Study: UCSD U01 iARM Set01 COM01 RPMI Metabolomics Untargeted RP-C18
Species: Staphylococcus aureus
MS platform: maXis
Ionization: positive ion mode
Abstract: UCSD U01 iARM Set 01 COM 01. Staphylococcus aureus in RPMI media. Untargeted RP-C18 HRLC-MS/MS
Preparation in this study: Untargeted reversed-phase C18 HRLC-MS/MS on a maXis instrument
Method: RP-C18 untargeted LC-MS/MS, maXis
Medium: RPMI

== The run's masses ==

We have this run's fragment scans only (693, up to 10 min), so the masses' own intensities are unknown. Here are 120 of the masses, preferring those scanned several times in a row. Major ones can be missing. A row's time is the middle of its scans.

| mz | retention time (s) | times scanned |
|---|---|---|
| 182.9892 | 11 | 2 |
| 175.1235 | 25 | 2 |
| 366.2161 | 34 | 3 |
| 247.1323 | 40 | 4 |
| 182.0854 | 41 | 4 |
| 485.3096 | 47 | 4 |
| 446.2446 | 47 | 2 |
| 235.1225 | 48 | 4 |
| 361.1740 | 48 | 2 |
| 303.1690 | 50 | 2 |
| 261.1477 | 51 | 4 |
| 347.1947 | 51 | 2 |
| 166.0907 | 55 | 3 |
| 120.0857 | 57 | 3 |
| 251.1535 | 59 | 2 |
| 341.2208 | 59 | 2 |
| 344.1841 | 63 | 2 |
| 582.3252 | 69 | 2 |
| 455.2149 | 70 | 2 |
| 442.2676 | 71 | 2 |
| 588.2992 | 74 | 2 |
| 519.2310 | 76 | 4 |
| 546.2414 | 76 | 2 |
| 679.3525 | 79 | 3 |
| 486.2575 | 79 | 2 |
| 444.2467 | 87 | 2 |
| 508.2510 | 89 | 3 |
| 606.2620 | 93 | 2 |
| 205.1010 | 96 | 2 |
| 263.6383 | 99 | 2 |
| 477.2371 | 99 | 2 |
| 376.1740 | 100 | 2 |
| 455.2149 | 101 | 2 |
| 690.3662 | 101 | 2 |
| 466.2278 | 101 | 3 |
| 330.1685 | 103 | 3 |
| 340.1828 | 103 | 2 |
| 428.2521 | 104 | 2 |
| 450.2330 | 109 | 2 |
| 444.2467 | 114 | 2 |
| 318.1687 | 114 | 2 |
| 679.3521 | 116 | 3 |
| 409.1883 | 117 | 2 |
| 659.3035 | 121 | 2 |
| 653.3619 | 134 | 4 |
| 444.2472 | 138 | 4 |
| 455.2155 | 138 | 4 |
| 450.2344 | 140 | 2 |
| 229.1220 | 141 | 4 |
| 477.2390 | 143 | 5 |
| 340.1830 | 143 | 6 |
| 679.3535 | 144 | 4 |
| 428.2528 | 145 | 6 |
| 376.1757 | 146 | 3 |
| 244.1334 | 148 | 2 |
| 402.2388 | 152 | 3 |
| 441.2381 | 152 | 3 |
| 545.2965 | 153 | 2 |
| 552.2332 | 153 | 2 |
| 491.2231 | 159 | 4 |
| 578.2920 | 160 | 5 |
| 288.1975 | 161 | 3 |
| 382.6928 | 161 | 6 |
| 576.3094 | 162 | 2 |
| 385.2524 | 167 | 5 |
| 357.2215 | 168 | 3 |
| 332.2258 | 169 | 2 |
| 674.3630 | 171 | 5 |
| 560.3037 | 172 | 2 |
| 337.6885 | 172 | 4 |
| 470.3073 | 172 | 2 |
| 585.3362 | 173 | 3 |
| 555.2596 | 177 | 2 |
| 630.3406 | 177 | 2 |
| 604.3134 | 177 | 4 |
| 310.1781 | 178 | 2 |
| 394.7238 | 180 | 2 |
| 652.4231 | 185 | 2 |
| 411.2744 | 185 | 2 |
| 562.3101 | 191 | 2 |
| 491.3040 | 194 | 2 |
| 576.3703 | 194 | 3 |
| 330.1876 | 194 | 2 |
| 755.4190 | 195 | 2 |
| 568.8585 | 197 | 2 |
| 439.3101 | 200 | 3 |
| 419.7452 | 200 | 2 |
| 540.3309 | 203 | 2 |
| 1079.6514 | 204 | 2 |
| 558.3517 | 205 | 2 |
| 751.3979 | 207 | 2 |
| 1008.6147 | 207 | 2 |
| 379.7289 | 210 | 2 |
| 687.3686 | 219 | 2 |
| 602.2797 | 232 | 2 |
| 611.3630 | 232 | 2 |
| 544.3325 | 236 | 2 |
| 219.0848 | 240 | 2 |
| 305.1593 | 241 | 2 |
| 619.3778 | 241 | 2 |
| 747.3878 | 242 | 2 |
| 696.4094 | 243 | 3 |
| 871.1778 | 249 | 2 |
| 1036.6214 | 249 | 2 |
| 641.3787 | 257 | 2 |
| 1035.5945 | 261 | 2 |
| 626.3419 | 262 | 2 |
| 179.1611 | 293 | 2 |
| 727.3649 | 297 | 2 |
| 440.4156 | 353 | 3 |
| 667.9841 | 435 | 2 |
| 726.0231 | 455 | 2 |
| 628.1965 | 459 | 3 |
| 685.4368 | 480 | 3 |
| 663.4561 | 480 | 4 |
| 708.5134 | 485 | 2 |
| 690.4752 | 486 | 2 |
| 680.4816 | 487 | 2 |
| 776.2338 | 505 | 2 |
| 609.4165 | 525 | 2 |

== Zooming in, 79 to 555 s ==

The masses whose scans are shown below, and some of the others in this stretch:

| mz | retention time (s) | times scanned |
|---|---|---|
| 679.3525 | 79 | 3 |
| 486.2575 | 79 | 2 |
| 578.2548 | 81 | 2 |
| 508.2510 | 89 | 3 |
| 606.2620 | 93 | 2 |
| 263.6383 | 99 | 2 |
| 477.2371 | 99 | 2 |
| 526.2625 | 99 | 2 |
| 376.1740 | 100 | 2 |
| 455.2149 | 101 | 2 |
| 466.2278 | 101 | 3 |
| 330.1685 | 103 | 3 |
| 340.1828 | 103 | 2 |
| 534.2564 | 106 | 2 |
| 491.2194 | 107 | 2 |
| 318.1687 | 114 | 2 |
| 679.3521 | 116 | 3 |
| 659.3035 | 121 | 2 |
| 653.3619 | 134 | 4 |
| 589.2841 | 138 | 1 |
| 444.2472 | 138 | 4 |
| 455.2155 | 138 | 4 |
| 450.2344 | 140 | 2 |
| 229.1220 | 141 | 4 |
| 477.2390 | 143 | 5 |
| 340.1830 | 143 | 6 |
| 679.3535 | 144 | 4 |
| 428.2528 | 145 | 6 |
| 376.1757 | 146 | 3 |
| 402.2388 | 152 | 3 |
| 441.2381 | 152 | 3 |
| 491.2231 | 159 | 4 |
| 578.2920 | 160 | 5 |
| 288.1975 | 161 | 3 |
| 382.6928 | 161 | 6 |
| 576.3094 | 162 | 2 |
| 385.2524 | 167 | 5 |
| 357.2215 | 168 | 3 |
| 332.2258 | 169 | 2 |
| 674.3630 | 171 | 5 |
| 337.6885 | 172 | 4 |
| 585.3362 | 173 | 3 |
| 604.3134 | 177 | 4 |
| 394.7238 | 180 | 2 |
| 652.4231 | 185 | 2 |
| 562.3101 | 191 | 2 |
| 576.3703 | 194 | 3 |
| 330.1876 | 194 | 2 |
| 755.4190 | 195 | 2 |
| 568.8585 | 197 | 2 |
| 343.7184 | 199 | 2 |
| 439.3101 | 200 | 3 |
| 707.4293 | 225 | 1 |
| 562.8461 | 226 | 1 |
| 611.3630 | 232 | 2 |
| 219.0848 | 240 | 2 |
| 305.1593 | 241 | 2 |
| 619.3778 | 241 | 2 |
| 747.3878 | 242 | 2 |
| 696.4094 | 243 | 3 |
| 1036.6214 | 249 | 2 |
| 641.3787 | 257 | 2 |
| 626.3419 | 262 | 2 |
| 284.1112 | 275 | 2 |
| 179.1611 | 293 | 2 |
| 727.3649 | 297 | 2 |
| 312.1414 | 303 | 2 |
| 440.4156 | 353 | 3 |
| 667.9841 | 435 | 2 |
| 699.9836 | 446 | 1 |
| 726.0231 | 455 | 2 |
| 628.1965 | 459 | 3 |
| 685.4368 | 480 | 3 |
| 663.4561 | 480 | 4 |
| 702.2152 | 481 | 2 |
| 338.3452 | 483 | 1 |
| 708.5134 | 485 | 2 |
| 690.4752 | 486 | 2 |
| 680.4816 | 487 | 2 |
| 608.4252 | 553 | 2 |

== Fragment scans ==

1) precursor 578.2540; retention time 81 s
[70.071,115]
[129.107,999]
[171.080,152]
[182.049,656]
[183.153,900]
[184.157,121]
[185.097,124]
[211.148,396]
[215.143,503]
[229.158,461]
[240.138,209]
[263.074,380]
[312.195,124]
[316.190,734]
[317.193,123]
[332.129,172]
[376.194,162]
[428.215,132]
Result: Ion C23H40N5O10S+, likely [M+H]+ of C23H39N5O10S; structure open. This scan alone may not settle the call. Confidence 0.82.
Peak assignments:
- 229.158 C16H21O+
- 215.143 C15H19O+
- 211.148 C16H19+
- 185.097 C13H13O+

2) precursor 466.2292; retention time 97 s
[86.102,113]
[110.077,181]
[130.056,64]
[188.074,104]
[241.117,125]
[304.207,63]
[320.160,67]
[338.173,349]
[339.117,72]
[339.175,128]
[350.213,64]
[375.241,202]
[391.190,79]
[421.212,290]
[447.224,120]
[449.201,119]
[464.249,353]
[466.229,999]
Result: Ion C19H33N5NaO7+, likely [M+Na]+ of C19H33N5O7; structure open. Confidence 0.80.
Peak assignments:
- 466.229 C19H33N5NaO7+ precursor
- 449.201 C19H30N4NaO7+ (NH3 lost)
- 350.213 C15H29N5NaO3+

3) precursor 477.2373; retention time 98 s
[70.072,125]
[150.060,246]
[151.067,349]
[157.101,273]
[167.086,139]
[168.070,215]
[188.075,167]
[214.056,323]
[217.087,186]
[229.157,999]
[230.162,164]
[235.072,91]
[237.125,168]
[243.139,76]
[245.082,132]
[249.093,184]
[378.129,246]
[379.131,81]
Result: Ion C20H37N4O7S+, likely [M+H]+ of C20H36N4O7S; structure open. This scan alone may not settle the call. Confidence 0.71.
Peak assignments:
- 235.072 C11H11N2O4+
- 188.075 C8H14NO2S+
- 168.070 C5H14NO3S+
- 157.101 C12H13+
- 150.060 C5H12NO2S+

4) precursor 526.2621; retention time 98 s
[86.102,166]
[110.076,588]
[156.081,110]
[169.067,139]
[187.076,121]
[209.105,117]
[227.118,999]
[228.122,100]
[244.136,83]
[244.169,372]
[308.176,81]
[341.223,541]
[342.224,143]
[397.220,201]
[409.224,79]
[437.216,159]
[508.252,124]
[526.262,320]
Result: [M+H]+ of C22H35N7O8; a weak lead is CC(C)CC(NC(=O)CNC(=O)C(N)CCC(=O)O)C(=O)NC(Cc1cnc[nH]1)C(=O)NC(C)C(=O)O or something close to it. Confidence 0.52.
Candidates for C22H35N7O8 [M+H]+, with the chance of each:
- CC(C)CC(NC(=O)CNC(=O)C(N)CCC(=O)O)C(=O)NC(Cc1cnc[nH]1)C(=O)NC(C)C(=O)O, p=0.24
- CCC(C)C(NC(=O)CNC(=O)C(N)CCC(=O)O)C(=O)NC(Cc1cnc[nH]1)C(=O)NC(C)C(=O)O (in silico), p=0.03
- none of these, p=0.73
Peak assignments:
- 526.262 C22H36N7O8+ precursor
- 508.252 C22H34N7O7+ (H2O lost)
- 437.216 C19H29N6O6+ (C3H7NO2 lost)
- 397.220 C17H29N6O5+
- 308.176 C19H22N3O+
- 244.169 C16H22NO+
- 227.118 C14H15N2O+
- 187.076 C12H11O2+
- 156.081 C11H10N+

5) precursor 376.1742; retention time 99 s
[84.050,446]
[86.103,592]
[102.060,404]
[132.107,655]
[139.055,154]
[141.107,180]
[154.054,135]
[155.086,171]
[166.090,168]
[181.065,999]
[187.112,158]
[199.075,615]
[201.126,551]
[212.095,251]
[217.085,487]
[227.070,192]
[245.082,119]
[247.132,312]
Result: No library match. Formula: undetermined. Precursor loses C5H7NO3 to 247.132. Low-mass fragments fit 155.086 C12H11+.

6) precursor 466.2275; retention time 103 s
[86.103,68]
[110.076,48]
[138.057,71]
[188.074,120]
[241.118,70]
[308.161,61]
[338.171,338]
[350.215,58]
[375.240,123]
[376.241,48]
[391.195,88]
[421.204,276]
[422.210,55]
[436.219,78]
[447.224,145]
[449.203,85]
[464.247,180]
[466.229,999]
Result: Ion C19H33N5NaO7+, likely [M+Na]+ of C19H33N5O7; structure open. Confidence 0.77.
Peak assignments:
- 466.229 C19H33N5NaO7+ precursor
- 449.203 C19H30N4NaO7+ (NH3 lost)
- 436.219 C18H31N5NaO6+ (CH2O lost)
- 421.204 C18H30N4NaO6+ (CH3NO lost)
- 391.195 C17H28N4NaO5+ (C2H5NO2 lost)
- 375.240 C18H32N4NaO3+ (CHNO4 lost)

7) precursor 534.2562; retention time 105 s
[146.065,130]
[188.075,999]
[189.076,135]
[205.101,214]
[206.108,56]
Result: Tentative composition C25H36N5O8+. This scan alone may not settle the call.

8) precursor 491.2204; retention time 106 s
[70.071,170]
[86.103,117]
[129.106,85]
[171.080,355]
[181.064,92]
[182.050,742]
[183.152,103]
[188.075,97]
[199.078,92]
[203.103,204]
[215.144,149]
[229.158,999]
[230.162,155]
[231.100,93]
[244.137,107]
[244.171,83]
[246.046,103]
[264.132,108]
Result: Ion C20H35N4O8S+, likely [M+H]+ of C20H34N4O8S; structure open. This scan alone may not settle the call. Confidence 0.71.
Peak assignments:
- 244.137 C12H22NO2S+
- 229.158 C16H21O+
- 215.144 C15H19O+
- 203.103 C8H15N2O4+
- 199.078 C10H15O2S+
- 188.075 C8H14NO2S+
- 182.050 C5H12NO4S+
- 171.080 C12H11O+

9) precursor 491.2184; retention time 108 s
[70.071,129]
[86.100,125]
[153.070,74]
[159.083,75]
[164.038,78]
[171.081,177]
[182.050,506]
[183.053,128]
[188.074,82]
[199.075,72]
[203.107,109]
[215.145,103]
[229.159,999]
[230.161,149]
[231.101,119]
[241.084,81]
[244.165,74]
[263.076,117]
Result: Ion C20H35N4O8S+, likely [M+H]+ of C20H34N4O8S; structure open. This scan alone may not settle the call. Confidence 0.78.
Peak assignments:
- 244.165 C11H22N3O3+
- 231.101 C14H15O3+
- 229.159 C16H21O+
- 203.107 C13H15O2+
- 188.074 C8H14NO2S+
- 182.050 C5H12NO4S+
- 171.081 C12H11O+
- 164.038 C5H10NO3S+

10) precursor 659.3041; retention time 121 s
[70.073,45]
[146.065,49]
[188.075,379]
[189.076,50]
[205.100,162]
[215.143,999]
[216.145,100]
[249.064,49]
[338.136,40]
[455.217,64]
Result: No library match. Formula: undetermined.

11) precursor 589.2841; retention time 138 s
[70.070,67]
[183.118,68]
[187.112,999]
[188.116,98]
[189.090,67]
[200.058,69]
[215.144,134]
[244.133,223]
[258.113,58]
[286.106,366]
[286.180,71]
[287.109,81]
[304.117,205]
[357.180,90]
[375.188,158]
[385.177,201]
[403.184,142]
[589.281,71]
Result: Tentative composition C24H41N6O11+. Confidence 0.55.
Peak assignments:
- 589.281 C24H41N6O11+ precursor
- 385.177 C21H25N2O5+
- 258.113 C15H16NO3+
- 244.133 C15H18NO2+
- 215.144 C15H19O+
- 200.058 C9H6N5O+
- 187.112 C13H15O+
- 183.118 C14H15+

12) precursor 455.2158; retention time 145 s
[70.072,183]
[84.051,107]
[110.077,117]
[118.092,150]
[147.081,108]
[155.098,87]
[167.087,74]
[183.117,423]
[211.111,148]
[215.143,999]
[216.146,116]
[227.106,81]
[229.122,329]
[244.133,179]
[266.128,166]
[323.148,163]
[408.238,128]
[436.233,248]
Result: Tentative composition C20H31N4O8+. This spectrum alone may not be enough to confirm it. Confidence 0.66.
Candidates for C20H30N4O8 [M+H]+, with the chance of each:
- CC(C)C(NC(=O)C1CCCN1C(=O)C(CCC(=O)O)NC(=O)C1CCC(=O)N1)C(=O)O (in silico), p=0.10
- none of these, p=0.90
Peak assignments:
- 244.133 C15H18NO2+
- 229.122 C15H17O2+
- 227.106 C15H15O2+
- 215.143 C15H19O+
- 211.111 C15H15O+
- 183.117 C14H15+
- 167.087 C13H11+
- 147.081 C10H11O+

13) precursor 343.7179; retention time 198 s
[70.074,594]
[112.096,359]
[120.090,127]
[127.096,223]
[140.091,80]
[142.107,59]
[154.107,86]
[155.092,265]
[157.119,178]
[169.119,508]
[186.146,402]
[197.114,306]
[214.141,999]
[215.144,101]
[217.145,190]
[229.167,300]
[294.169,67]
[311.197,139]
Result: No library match. Formula: undetermined. Low-mass fragments fit 142.107 C5H12N5+.

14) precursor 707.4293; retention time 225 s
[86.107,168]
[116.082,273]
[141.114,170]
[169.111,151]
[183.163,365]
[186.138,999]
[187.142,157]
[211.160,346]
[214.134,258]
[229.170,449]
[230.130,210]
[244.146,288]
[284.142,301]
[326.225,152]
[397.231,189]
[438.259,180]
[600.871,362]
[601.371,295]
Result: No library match. Formula: undetermined.

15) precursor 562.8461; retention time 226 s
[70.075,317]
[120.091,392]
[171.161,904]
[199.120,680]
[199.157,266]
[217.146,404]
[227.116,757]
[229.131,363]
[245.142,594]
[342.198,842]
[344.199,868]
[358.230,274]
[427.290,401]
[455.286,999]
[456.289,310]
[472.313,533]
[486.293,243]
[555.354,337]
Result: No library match. Formula: undetermined.

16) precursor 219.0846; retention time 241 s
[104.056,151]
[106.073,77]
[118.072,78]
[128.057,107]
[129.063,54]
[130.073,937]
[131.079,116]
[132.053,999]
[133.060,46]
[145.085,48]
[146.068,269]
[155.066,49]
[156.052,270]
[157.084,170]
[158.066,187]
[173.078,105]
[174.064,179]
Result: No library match. Formula: undetermined. Precursor loses CH3NO to 174.064, CH2O2 to 173.078.

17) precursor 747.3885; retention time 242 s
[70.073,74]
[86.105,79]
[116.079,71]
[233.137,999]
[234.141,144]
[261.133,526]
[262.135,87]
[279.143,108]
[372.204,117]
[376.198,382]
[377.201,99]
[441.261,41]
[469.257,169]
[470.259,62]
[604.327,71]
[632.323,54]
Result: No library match. Formula: undetermined.

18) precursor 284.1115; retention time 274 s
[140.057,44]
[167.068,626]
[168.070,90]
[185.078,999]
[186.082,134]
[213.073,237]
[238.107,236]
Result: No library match. Formula candidates: C11H19NNaO6+ 0.21. Precursor loses CH2O2 to 238.107.

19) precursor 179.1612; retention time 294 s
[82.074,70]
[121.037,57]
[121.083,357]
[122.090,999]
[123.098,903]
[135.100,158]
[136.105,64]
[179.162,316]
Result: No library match. Formula: undetermined. Precursor loses C4H8 to 123.098. Low-mass fragments fit 135.100 C6H15O3+.

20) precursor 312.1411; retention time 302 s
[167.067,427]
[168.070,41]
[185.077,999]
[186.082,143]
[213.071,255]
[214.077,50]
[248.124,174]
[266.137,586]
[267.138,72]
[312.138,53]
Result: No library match. Formula: undetermined. Precursor loses CH2O2 to 266.137, CH2O2 + H2O to 248.124.

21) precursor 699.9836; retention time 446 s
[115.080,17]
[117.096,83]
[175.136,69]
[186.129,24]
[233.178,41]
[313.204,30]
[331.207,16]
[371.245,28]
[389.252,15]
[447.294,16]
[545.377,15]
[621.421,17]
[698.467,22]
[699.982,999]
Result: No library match. Formula: undetermined.

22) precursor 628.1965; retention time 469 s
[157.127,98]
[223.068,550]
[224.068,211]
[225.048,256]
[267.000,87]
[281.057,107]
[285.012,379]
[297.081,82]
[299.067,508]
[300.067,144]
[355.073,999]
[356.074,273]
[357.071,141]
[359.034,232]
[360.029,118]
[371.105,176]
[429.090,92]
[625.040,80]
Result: Reads as siloxane background ion. Confidence 0.95.

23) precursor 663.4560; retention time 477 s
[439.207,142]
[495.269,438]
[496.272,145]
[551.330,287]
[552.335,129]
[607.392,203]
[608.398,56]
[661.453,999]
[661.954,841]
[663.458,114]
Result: Tentative composition C42H64O4P+. Much of the strong signal is not assigned to this ion.

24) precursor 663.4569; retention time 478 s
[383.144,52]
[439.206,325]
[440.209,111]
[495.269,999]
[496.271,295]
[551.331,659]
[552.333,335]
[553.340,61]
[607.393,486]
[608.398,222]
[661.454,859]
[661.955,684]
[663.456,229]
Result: Likely Tris(2,4-di-tert-butylphenyl)phosphate, CC(C)(C)c1ccc(OP(=O)(Oc2ccc(C(C)(C)C)cc2C(C)(C)C)Oc2ccc(C(C)(C)C)cc2C(C)(C)C)c(C(C)(C)C)c1 or a close isomer (C42H63O4P, [M+H]+). Confidence 0.82.
Candidates for C42H63O4P [M+H]+, with the chance of each:
- Tris(2,4-di-tert-butylphenyl)phosphate, CC(C)(C)c1ccc(OP(=O)(Oc2ccc(C(C)(C)C)cc2C(C)(C)C)Oc2ccc(C(C)(C)C)cc2C(C)(C)C)c(C(C)(C)C)c1, p=0.45
- tris(3,5-ditert-butylphenyl) phosphate, CC(C)(C)c1cc(OP(=O)(Oc2cc(C(C)(C)C)cc(C(C)(C)C)c2)Oc2cc(C(C)(C)C)cc(C(C)(C)C)c2)cc(C(C)(C)C)c1, p=0.07
- tris(3,4-ditert-butylphenyl) phosphate, CC(C)(C)c1ccc(OP(=O)(Oc2ccc(C(C)(C)C)c(C(C)(C)C)c2)Oc2ccc(C(C)(C)C)c(C(C)(C)C)c2)cc1C(C)(C)C, p=0.04
- tris(2,6-ditert-butylphenyl) phosphate, CC(C)(C)c1cccc(C(C)(C)C)c1OP(=O)(Oc1c(C(C)(C)C)cccc1C(C)(C)C)Oc1c(C(C)(C)C)cccc1C(C)(C)C, p=0.03
- none of these, p=0.41
Peak assignments:
- 663.456 C42H64O4P+ precursor
- 607.393 C38H56O4P+ (C4H8 lost)
- 553.340 C34H50O4P+
- 551.331 C34H48O4P+
- 495.269 C30H40O4P+
- 439.206 C26H32O4P+
- 383.144 C22H24O4P+

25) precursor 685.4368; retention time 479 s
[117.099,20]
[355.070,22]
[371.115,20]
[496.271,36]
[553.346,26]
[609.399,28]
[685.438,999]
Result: Comes out with scan 24, and the two masses fit one molecule, C42H63O4P, as [M+H]+ there and [M+Na]+ here. [M+Na]+ of C42H63O4P; best candidate, uncertain: Tris(2,4-di-tert-butylphenyl)phosphate, CC(C)(C)c1ccc(OP(=O)(Oc2ccc(C(C)(C)C)cc2C(C)(C)C)Oc2ccc(C(C)(C)C)cc2C(C)(C)C)c(C(C)(C)C)c1. Confidence 0.68. Likely class: Organic phosphoric acids and derivatives. This ion alone may not settle the call.
Peak assignments:
- 685.438 C42H63NaO4P+ precursor
- 609.399 C36H59NaO4P+ (C6H4 lost)

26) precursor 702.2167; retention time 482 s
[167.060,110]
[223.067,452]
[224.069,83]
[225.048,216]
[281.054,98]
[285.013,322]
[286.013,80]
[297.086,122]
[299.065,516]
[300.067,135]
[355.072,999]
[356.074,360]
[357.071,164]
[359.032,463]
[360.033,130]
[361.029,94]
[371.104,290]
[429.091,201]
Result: Reads as siloxane background ion. Confidence 0.95.

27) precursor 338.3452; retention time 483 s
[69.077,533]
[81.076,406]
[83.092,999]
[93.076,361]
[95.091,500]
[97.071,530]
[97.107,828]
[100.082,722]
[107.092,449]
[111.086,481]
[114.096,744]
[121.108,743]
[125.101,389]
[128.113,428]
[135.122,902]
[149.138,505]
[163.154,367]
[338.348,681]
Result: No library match. Formula: undetermined.

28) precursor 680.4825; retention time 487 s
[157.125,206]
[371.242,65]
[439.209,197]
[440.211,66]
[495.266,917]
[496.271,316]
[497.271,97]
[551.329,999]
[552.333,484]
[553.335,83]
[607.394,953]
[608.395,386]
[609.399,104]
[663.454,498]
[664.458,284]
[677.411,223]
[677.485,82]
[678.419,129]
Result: Likely Tris(2,4-di-tert-butylphenyl)phosphate, CC(C)(C)c1ccc(OP(=O)(Oc2ccc(C(C)(C)C)cc2C(C)(C)C)Oc2ccc(C(C)(C)C)cc2C(C)(C)C)c(C(C)(C)C)c1 (C42H63O4P, [M+NH4]+). Confidence 0.82.
Candidates for C42H63O4P [M+NH4]+, with the chance of each:
- Tris(2,4-di-tert-butylphenyl)phosphate, CC(C)(C)c1ccc(OP(=O)(Oc2ccc(C(C)(C)C)cc2C(C)(C)C)Oc2ccc(C(C)(C)C)cc2C(C)(C)C)c(C(C)(C)C)c1, p=0.82
- none of these, p=0.18
Peak assignments:
- 663.454 C42H64O4P+ (NH3 lost)
- 607.394 C38H56O4P+ (C4H11N lost)
- 551.329 C34H48O4P+
- 495.266 C30H40O4P+

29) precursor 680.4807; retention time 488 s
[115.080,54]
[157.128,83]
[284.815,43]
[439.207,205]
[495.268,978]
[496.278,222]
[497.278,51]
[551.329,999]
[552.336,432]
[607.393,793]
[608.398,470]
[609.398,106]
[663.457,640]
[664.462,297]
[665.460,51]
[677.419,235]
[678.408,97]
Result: Likely Tris(2,4-di-tert-butylphenyl)phosphate, CC(C)(C)c1ccc(OP(=O)(Oc2ccc(C(C)(C)C)cc2C(C)(C)C)Oc2ccc(C(C)(C)C)cc2C(C)(C)C)c(C(C)(C)C)c1 (C42H63O4P, [M+NH4]+). Confidence 0.80.
Candidates for C42H63O4P [M+NH4]+, with the chance of each:
- Tris(2,4-di-tert-butylphenyl)phosphate, CC(C)(C)c1ccc(OP(=O)(Oc2ccc(C(C)(C)C)cc2C(C)(C)C)Oc2ccc(C(C)(C)C)cc2C(C)(C)C)c(C(C)(C)C)c1, p=0.80
- none of these, p=0.20
Peak assignments:
- 663.457 C42H64O4P+ (NH3 lost)
- 607.393 C38H56O4P+ (C4H11N lost)
- 551.329 C34H48O4P+
- 495.268 C30H40O4P+
- 439.207 C26H32O4P+

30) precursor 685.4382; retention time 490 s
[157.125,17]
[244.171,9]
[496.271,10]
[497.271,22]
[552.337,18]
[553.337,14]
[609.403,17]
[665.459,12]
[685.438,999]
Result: Elutes with scan 24, and the two masses fit one molecule, C42H63O4P, as [M+H]+ there and [M+Na]+ here. The ion is then C42H63NaO4P+.

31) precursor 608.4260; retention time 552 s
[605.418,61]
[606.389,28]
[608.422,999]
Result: Tentative composition C36H60NNaO3P+. This ion alone may not settle the call.

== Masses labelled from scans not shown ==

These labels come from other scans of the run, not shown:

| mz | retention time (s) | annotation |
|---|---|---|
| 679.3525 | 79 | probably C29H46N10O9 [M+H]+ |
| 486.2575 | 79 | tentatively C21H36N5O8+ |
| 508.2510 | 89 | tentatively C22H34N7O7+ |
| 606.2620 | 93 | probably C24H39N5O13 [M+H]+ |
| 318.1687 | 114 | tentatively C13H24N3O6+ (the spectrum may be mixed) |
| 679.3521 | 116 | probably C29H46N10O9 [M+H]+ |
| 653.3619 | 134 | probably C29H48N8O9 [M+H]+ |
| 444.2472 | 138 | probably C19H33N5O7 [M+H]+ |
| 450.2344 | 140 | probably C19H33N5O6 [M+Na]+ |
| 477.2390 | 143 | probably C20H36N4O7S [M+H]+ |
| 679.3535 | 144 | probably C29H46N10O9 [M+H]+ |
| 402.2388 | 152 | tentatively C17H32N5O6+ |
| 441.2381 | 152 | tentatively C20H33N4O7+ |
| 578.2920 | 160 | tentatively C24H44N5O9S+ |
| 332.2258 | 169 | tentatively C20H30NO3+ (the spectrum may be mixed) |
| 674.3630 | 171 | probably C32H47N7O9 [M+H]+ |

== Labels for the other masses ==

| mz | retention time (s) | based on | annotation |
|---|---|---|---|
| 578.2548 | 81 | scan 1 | probably C23H39N5O10S [M+H]+ |
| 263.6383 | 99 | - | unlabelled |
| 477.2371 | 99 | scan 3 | probably C20H36N4O7S [M+H]+ |
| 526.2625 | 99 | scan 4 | tentatively CC(C)CC(NC(=O)CNC(=O)C(N)CCC(=O)O)C(=O)NC(Cc1cnc[nH]1)C(=O)NC(C)C(=O)O or an isomer, C22H35N7O8 [M+H]+ |
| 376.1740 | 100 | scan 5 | unlabelled |
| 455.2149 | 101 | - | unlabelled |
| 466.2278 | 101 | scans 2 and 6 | probably C19H33N5O7 [M+Na]+ |
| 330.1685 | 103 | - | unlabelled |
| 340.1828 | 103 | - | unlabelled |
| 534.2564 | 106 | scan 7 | tentatively C25H36N5O8+ |
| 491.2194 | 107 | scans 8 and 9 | probably C20H34N4O8S [M+H]+ |
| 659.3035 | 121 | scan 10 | unlabelled |
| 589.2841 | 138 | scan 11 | tentatively C24H41N6O11+ |
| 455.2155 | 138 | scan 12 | tentatively C20H31N4O8+ |
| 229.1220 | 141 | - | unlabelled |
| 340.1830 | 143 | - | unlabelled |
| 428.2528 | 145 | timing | probably [M+H]+ of the molecule that gives 450.2344 (C19H33N5O6) |
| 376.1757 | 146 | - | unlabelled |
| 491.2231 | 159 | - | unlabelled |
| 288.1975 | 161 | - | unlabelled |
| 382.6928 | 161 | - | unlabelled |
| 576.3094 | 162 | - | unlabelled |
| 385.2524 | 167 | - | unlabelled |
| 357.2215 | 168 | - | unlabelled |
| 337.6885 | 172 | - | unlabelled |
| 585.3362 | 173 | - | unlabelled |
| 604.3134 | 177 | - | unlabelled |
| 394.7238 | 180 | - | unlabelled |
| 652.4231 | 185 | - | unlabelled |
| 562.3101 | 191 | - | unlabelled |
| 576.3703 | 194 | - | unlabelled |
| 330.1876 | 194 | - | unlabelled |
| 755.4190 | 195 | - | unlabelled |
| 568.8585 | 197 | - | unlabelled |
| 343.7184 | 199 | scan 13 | unlabelled |
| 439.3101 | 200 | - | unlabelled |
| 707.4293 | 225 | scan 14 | unlabelled |
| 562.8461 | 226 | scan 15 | unlabelled |
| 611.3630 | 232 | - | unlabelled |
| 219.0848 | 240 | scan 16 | unlabelled |
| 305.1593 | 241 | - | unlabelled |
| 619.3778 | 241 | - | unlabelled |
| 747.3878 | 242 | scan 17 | unlabelled |
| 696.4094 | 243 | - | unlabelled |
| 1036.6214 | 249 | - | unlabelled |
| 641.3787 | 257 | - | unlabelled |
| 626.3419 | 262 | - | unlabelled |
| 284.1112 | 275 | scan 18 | unlabelled |
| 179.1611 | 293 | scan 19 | unlabelled |
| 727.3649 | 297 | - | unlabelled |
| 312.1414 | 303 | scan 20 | unlabelled |
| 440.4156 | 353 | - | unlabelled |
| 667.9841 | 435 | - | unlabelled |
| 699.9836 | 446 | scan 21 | unlabelled |
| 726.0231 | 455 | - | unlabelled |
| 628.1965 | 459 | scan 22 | probably a siloxane background ion |
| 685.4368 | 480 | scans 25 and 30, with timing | probably [M+Na]+ of the molecule that gives 663.4561 (likely Tris(2,4-di-tert-butylphenyl)phosphate or an isomer), usually a lab contaminant |
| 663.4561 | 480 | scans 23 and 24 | likely Tris(2,4-di-tert-butylphenyl)phosphate or an isomer, C42H63O4P [M+H]+, usually a lab contaminant |
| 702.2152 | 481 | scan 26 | probably a siloxane background ion |
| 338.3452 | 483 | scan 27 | unlabelled |
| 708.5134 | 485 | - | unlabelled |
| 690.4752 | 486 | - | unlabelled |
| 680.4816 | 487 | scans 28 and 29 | likely Tris(2,4-di-tert-butylphenyl)phosphate, C42H63O4P [M+NH4]+, usually a lab contaminant |
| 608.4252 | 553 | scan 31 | tentatively C36H60NNaO3P+ |

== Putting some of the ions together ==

- At 140 s, 2 masses probably come from one molecule, C19H33N5O6: 450.2344 [M+Na]+ and 428.2528 [M+H]+.
- At 480 s, 2 masses probably come from one molecule, likely Tris(2,4-di-tert-butylphenyl)phosphate or an isomer (C42H63O4P), usually a lab contaminant: 663.4561 [M+H]+ and 685.4368 [M+Na]+.